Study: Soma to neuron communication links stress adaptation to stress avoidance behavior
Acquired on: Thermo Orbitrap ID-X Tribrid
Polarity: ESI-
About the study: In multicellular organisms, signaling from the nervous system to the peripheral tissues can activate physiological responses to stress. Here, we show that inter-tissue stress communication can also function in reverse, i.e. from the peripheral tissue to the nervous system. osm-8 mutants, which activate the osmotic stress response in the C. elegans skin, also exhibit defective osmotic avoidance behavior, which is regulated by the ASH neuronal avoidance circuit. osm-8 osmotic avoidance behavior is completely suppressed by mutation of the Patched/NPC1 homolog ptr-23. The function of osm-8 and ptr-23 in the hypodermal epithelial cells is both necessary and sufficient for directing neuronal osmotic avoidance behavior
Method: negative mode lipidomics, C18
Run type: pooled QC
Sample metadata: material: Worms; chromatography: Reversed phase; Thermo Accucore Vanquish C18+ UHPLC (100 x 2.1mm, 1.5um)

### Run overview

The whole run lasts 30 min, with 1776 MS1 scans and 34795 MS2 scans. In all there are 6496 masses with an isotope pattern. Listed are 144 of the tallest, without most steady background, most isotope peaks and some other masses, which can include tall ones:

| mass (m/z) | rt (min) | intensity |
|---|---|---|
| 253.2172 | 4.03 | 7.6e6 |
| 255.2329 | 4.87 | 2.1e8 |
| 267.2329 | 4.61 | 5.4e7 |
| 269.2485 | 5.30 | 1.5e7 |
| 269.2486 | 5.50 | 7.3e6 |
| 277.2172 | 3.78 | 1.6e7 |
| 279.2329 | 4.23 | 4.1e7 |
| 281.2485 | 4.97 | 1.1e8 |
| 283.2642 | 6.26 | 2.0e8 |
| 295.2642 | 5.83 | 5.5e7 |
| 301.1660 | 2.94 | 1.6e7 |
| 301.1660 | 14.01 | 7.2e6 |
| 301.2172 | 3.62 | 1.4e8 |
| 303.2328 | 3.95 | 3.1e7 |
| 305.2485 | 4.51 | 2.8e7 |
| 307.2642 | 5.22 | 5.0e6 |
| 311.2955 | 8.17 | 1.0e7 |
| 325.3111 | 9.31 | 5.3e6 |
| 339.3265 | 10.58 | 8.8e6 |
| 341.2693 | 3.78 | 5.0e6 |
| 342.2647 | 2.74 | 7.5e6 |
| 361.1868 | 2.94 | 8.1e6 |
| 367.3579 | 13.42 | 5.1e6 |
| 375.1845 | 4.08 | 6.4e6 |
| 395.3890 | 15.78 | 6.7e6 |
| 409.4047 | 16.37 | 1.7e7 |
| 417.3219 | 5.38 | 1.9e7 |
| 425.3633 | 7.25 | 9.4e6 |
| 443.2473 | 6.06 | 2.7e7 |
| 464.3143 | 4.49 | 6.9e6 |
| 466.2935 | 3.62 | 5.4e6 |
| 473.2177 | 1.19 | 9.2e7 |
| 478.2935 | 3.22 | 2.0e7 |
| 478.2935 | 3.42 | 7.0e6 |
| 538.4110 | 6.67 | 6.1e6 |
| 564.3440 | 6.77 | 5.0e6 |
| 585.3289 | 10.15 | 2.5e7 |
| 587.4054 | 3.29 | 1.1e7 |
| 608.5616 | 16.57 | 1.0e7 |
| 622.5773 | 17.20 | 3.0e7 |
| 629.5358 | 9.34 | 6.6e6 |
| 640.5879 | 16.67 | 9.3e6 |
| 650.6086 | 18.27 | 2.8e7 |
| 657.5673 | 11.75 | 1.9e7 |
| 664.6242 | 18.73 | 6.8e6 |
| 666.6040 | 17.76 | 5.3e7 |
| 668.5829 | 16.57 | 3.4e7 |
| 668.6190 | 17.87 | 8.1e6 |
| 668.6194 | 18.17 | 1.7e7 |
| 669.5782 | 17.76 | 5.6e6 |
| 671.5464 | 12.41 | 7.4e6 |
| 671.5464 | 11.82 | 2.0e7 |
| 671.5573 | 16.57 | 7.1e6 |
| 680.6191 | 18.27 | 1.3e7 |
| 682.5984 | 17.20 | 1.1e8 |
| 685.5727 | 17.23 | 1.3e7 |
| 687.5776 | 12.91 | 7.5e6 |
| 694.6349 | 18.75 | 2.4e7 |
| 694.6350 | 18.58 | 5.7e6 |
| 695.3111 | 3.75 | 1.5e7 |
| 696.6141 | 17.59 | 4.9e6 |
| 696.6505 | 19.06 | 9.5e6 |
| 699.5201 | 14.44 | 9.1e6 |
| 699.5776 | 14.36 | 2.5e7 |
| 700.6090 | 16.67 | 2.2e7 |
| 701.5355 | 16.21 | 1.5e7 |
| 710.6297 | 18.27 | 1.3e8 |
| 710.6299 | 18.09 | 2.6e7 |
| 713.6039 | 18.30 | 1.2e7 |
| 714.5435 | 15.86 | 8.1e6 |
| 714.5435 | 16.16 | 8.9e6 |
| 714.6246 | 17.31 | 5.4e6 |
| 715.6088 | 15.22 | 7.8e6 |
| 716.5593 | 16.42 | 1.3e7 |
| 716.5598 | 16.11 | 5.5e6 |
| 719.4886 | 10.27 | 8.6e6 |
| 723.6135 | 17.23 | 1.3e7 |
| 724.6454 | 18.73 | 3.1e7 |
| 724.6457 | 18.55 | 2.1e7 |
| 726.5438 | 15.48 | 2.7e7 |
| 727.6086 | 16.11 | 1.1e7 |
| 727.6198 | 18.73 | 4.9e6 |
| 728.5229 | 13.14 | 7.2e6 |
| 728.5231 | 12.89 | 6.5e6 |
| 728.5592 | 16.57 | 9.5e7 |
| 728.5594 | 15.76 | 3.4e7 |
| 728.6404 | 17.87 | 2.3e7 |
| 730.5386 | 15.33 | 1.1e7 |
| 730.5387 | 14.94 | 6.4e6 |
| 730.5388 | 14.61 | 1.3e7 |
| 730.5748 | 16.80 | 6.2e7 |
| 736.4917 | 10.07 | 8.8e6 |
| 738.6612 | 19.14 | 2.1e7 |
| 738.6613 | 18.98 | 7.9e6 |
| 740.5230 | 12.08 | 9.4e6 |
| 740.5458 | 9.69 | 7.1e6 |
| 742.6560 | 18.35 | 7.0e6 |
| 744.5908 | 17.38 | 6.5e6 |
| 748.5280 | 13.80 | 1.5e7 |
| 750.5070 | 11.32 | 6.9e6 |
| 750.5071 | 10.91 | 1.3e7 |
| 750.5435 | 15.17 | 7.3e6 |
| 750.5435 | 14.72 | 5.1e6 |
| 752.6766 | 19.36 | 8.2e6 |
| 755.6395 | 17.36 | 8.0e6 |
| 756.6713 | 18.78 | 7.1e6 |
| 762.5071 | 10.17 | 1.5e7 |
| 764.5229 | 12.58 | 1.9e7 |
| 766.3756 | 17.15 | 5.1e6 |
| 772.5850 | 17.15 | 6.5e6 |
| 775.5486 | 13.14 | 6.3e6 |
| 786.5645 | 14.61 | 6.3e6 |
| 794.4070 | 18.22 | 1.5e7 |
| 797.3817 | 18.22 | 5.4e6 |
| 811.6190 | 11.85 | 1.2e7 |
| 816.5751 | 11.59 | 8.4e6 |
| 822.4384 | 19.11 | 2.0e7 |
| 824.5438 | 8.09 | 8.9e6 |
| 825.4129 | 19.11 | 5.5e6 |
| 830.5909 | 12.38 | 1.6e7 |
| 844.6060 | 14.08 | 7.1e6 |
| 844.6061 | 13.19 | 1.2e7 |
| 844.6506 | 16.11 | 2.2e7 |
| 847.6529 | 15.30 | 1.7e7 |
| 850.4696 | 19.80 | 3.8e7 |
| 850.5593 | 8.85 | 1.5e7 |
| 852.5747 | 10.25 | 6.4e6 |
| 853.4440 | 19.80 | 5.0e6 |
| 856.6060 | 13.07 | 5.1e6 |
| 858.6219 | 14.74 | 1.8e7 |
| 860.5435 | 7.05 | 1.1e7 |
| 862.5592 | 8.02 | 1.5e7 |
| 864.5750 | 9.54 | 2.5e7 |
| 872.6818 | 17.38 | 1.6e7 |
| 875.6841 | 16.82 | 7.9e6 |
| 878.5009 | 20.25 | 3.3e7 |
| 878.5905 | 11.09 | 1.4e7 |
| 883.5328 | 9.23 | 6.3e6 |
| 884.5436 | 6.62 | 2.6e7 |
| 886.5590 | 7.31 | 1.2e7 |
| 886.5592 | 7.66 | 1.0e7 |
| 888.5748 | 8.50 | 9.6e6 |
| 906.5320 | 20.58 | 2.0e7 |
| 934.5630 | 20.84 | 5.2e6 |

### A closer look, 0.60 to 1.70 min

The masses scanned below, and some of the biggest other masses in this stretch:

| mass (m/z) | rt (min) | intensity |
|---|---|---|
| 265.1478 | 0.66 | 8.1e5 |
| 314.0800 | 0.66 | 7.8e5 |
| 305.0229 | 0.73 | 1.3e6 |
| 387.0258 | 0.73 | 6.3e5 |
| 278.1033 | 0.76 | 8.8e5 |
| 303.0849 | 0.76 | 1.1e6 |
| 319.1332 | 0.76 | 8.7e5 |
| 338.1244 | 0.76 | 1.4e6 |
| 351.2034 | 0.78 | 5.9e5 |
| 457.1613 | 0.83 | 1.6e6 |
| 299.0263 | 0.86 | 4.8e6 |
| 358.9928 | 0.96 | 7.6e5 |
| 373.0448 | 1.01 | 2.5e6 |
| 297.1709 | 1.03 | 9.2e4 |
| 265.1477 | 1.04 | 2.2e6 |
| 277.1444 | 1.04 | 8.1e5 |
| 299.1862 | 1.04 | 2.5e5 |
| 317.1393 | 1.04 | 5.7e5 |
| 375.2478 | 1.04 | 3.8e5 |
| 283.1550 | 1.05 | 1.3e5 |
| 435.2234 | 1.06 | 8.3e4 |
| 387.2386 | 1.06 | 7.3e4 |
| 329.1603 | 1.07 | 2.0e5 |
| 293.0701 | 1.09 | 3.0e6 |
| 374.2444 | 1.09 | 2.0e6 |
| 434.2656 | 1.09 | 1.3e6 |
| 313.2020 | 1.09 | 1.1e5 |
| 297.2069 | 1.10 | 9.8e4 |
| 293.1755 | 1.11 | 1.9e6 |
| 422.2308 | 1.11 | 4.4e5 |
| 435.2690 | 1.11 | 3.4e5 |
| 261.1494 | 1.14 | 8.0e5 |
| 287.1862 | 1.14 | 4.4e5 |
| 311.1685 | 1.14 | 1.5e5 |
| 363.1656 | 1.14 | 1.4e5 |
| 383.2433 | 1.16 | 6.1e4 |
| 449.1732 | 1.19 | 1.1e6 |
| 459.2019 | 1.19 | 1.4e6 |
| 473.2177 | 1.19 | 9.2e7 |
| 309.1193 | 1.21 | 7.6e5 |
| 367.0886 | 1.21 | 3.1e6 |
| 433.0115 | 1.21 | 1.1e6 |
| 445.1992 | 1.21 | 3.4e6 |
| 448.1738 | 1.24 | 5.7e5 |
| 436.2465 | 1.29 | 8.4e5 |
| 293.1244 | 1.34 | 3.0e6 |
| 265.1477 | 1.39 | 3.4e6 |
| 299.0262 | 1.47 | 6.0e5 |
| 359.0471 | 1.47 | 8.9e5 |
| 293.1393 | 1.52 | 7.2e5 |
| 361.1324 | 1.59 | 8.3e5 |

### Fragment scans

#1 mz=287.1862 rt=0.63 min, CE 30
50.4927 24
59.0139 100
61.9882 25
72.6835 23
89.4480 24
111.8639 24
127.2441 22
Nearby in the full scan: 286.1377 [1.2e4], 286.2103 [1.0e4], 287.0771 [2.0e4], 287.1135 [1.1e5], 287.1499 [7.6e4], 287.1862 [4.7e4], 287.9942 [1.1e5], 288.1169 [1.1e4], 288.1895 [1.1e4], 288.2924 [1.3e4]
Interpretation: Ion formula C15H27O5-; adduct and structure open. Some main peaks are unassigned, so the spectrum may be mixed. The spectrum may be mixed.

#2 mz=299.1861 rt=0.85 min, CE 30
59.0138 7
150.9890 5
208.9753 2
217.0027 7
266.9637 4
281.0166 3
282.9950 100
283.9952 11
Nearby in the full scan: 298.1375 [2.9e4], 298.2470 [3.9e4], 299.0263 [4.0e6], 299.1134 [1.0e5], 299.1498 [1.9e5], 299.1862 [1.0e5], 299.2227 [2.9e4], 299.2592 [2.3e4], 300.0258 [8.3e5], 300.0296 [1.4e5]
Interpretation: Tentative composition C16H27O5-. This ion alone may not settle the call. The spectrum may be mixed.

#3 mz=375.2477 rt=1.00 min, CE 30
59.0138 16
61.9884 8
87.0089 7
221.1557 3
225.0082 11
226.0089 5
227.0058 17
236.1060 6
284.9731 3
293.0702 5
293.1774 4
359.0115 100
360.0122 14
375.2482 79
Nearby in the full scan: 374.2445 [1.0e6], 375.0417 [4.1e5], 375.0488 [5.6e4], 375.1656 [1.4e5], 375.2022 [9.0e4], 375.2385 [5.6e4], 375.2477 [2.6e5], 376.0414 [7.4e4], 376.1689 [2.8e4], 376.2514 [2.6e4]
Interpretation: No confident formula. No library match. The spectrum may be mixed.

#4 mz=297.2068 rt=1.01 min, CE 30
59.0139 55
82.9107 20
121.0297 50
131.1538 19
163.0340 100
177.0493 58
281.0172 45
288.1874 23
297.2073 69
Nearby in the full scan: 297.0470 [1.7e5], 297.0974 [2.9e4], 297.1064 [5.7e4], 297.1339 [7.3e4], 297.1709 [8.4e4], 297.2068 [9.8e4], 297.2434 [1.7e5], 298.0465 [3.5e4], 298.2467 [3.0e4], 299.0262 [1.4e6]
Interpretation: Tentative composition C17H29O4-. A better scan would help confirm this. The spectrum may be mixed.

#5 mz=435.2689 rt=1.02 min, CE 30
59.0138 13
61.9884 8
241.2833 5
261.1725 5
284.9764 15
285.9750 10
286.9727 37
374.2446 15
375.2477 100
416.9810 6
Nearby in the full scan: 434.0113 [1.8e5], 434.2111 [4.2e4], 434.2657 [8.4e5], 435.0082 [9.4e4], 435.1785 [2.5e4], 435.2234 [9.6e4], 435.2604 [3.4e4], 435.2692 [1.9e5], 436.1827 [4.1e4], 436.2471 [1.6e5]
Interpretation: Tentative composition C23H36N3O5-. The selected precursor is its M+1 isotope peak. The spectrum may be mixed.

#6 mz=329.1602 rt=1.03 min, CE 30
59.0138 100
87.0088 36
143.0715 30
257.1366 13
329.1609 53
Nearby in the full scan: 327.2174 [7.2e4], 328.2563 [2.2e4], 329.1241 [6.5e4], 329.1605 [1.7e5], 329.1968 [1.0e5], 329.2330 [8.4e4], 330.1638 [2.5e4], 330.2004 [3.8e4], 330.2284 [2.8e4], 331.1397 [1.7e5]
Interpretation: Tentative composition C16H25O7-. A better scan would help confirm this. Estimated probability 0.85. The spectrum may be mixed.
Fragment ions: 329.1609 C16H25O7- (precursor); 143.0715 C7H11O3-; 87.0088 C3H3O3-; 59.0138 C2H3O2-

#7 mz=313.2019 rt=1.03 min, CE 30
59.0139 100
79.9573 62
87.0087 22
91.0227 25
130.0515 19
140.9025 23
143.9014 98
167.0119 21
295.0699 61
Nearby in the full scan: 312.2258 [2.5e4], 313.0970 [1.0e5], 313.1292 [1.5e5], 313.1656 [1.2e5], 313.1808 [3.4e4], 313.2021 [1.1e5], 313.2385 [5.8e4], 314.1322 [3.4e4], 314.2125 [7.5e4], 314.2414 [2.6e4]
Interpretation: Tentative composition C17H29O5-. A better scan would help confirm this. Some main peaks are unassigned, so the spectrum may be mixed. The spectrum may be mixed.

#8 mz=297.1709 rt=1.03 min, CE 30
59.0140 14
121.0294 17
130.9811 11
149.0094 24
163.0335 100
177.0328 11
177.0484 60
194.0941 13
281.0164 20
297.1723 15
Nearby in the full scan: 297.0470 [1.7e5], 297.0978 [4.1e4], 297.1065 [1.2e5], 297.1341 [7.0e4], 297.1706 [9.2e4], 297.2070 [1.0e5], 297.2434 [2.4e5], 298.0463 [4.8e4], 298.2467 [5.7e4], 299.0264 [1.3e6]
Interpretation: Ion formula C16H25O5-; adduct and structure open. A better scan would help confirm this. The spectrum may be mixed.

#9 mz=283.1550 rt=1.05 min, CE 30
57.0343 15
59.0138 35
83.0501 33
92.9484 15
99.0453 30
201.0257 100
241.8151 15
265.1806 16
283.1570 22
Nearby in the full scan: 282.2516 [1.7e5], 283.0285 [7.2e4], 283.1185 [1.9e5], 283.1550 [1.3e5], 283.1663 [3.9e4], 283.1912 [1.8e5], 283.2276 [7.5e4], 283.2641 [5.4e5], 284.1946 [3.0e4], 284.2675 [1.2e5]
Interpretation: Tentative composition C15H23O5-. A better scan would help confirm this. The spectrum may be mixed.

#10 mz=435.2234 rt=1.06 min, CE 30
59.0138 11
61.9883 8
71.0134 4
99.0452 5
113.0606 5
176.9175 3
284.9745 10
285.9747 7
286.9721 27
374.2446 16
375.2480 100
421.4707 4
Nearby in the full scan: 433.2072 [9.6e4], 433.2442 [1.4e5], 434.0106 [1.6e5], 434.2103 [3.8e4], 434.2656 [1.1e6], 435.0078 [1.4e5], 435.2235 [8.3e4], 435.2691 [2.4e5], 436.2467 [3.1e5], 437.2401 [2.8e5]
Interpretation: Tentative composition C20H35O10-. This ion alone may not settle the call. Some main peaks are unassigned, so the spectrum may be mixed. The spectrum may be mixed.

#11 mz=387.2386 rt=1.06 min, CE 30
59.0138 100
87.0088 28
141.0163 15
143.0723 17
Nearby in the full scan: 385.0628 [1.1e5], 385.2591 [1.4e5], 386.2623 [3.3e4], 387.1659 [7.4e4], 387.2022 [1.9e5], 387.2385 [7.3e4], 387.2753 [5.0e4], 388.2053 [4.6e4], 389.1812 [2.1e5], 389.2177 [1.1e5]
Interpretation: Tentative composition C20H35O7-. This ion alone may not settle the call. Estimated probability 0.89. The spectrum may be mixed.
Fragment ions: 143.0723 C7H11O3-; 87.0088 C3H3O3-; 59.0138 C2H3O2-

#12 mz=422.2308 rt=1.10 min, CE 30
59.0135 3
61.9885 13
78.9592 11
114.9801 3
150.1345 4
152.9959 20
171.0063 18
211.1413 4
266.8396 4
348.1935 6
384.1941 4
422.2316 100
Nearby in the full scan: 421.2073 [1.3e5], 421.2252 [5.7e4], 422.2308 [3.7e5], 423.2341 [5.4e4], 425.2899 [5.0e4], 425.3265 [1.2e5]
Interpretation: Tentative composition C19H37NO7P-. Estimated probability 0.62.
Fragment ions: 422.2316 C19H37NO7P- (precursor); 171.0063 C3H8O6P-; 152.9959 C3H6O5P-; 78.9592 O3P-; 59.0135 C2H3O2-

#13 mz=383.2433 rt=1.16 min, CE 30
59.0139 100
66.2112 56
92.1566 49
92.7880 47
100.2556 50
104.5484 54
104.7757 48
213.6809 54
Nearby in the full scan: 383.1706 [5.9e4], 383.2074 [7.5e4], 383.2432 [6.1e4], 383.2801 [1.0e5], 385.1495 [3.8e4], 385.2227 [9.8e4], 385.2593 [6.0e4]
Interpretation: Ion formula C21H35O6-; adduct and structure open. A better scan would help confirm this. Some main peaks are unassigned, so the spectrum may be mixed. The spectrum may be mixed.

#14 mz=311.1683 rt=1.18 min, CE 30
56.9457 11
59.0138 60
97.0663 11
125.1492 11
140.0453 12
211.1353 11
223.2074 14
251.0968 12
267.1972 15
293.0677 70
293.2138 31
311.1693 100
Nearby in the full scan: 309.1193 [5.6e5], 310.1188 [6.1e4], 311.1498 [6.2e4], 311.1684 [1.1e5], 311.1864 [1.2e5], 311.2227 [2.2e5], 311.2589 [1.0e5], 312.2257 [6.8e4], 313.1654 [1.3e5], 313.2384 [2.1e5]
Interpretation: No confident formula. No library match. The spectrum may be mixed.

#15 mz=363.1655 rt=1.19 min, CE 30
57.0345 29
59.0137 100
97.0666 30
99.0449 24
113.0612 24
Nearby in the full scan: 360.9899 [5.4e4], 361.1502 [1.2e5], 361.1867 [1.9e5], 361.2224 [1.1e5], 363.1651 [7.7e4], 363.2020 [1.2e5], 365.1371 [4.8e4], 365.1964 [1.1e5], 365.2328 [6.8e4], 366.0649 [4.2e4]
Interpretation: Tentative composition C16H27O9-. Estimated probability 0.78. The spectrum may be mixed.
Fragment ions: 113.0612 C6H9O2-; 99.0449 C5H7O2-; 97.0666 C6H9O-; 59.0137 C2H3O2-; 57.0345 C3H5O-

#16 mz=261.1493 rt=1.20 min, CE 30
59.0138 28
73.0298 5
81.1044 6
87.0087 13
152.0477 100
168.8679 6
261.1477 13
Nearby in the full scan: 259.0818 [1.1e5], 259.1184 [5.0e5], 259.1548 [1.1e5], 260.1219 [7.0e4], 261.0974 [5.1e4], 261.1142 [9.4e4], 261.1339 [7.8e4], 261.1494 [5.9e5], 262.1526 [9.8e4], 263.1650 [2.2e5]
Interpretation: Ion formula C16H21O3-; adduct and structure open. Estimated probability 0.94.
Fragment ions: 261.1477 C16H21O3- (precursor); 152.0477 C8H8O3-•; 87.0087 C3H3O3-; 73.0298 C3H5O2-; 59.0138 C2H3O2-

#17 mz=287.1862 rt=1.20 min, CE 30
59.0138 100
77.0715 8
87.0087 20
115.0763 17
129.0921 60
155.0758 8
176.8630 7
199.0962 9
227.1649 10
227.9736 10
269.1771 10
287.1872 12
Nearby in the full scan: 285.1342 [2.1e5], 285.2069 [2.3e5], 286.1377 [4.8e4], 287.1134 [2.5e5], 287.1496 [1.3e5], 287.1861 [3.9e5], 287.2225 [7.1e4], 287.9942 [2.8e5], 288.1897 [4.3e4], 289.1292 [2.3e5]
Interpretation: Tentative composition C15H27O5-. Estimated probability 0.62. The spectrum may be mixed.
Fragment ions: 287.1872 C15H27O5- (precursor); 227.1649 C13H23O3-; 129.0921 C7H13O2-; 115.0763 C6H11O2-; 87.0087 C3H3O3-; 59.0138 C2H3O2-

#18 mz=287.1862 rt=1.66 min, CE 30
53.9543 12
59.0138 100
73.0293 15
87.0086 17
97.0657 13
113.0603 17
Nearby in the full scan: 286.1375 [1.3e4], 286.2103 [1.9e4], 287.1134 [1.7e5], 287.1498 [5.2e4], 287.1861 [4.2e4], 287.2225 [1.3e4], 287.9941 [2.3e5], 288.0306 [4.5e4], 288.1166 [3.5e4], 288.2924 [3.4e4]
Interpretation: Ion formula C15H27O5-; adduct and structure open. Estimated probability 0.98.
Fragment ions: 113.0603 C6H9O2-; 97.0657 C6H9O-; 87.0086 C3H3O3-; 73.0293 C3H5O2-; 59.0138 C2H3O2-

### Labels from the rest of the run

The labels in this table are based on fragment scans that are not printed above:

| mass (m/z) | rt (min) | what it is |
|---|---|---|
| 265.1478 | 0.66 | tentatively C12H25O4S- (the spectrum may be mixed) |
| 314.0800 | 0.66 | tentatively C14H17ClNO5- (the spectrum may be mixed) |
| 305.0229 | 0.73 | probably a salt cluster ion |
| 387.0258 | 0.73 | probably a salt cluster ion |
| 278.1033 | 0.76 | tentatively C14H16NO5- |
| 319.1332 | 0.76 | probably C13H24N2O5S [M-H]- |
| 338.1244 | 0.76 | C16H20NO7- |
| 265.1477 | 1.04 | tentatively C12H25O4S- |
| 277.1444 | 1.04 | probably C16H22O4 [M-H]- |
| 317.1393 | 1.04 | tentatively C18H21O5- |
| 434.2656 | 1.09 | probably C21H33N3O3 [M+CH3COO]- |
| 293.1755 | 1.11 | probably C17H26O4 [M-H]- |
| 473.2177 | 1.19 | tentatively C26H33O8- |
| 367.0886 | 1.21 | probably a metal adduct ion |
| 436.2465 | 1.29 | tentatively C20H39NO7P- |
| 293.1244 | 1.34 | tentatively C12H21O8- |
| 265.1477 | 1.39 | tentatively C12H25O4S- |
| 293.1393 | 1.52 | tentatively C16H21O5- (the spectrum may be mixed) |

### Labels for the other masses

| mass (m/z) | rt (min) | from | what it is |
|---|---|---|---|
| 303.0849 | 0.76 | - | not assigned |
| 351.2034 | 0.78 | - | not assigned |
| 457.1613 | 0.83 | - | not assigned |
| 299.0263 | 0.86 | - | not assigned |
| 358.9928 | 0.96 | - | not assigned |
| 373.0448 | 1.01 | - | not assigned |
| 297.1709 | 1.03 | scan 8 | probably C16H25O5- (the spectrum may be mixed) |
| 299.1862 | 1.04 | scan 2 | tentatively C16H27O5- (the spectrum may be mixed) |
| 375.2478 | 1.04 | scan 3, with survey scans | probably an isotope peak of 374.2444 |
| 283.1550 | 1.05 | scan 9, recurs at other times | tentatively C15H23O5- (the spectrum may be mixed) (perhaps background, or a peak's tail) |
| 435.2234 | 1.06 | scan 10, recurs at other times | tentatively C20H35O10- (the spectrum may be mixed) (perhaps background, or a peak's tail) |
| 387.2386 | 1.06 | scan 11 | tentatively C20H35O7- (the spectrum may be mixed) |
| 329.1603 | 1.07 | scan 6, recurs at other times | tentatively C16H25O7- (the spectrum may be mixed) (perhaps background, or a peak's tail) |
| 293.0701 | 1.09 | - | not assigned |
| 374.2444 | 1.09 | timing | probably [M-H]- of the molecule that gives 434.2656 (C21H33N3O3) |
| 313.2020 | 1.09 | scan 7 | tentatively C17H29O5- (the spectrum may be mixed) |
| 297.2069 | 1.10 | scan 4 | tentatively C17H29O4- (the spectrum may be mixed) |
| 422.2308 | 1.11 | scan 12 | tentatively C19H37NO7P- |
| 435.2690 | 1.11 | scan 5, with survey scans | probably an isotope peak of 434.2656 |
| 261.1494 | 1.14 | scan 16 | C16H21O3- |
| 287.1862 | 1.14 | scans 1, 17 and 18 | probably C15H27O5- (the spectrum may be mixed) |
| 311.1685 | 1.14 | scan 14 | not assigned |
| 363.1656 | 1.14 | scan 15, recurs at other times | tentatively C16H27O9- (the spectrum may be mixed) (perhaps background, or a peak's tail) |
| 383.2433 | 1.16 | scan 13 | probably C21H35O6- (the spectrum may be mixed) |
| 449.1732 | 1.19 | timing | probably [M+Cl]- of the molecule that gives 473.2177 (tentatively C24H30O6) |
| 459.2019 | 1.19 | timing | probably [M+HCOO]- of the molecule that gives 473.2177 (tentatively C24H30O6) |
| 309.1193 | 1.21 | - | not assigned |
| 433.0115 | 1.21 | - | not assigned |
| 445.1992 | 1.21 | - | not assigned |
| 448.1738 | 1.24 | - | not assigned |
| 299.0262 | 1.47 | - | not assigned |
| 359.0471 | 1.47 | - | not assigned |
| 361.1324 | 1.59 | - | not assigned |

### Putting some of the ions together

- At 1.09 min, 2 masses probably come from one molecule, C21H33N3O3: 434.2656 [M+CH3COO]- and 374.2444 [M-H]-.
- At 1.19 min, 3 masses probably come from one molecule, C24H30O6: 473.2177 [M+CH3COO]-, 459.2019 [M+HCOO]- and 449.1732 [M+Cl]-.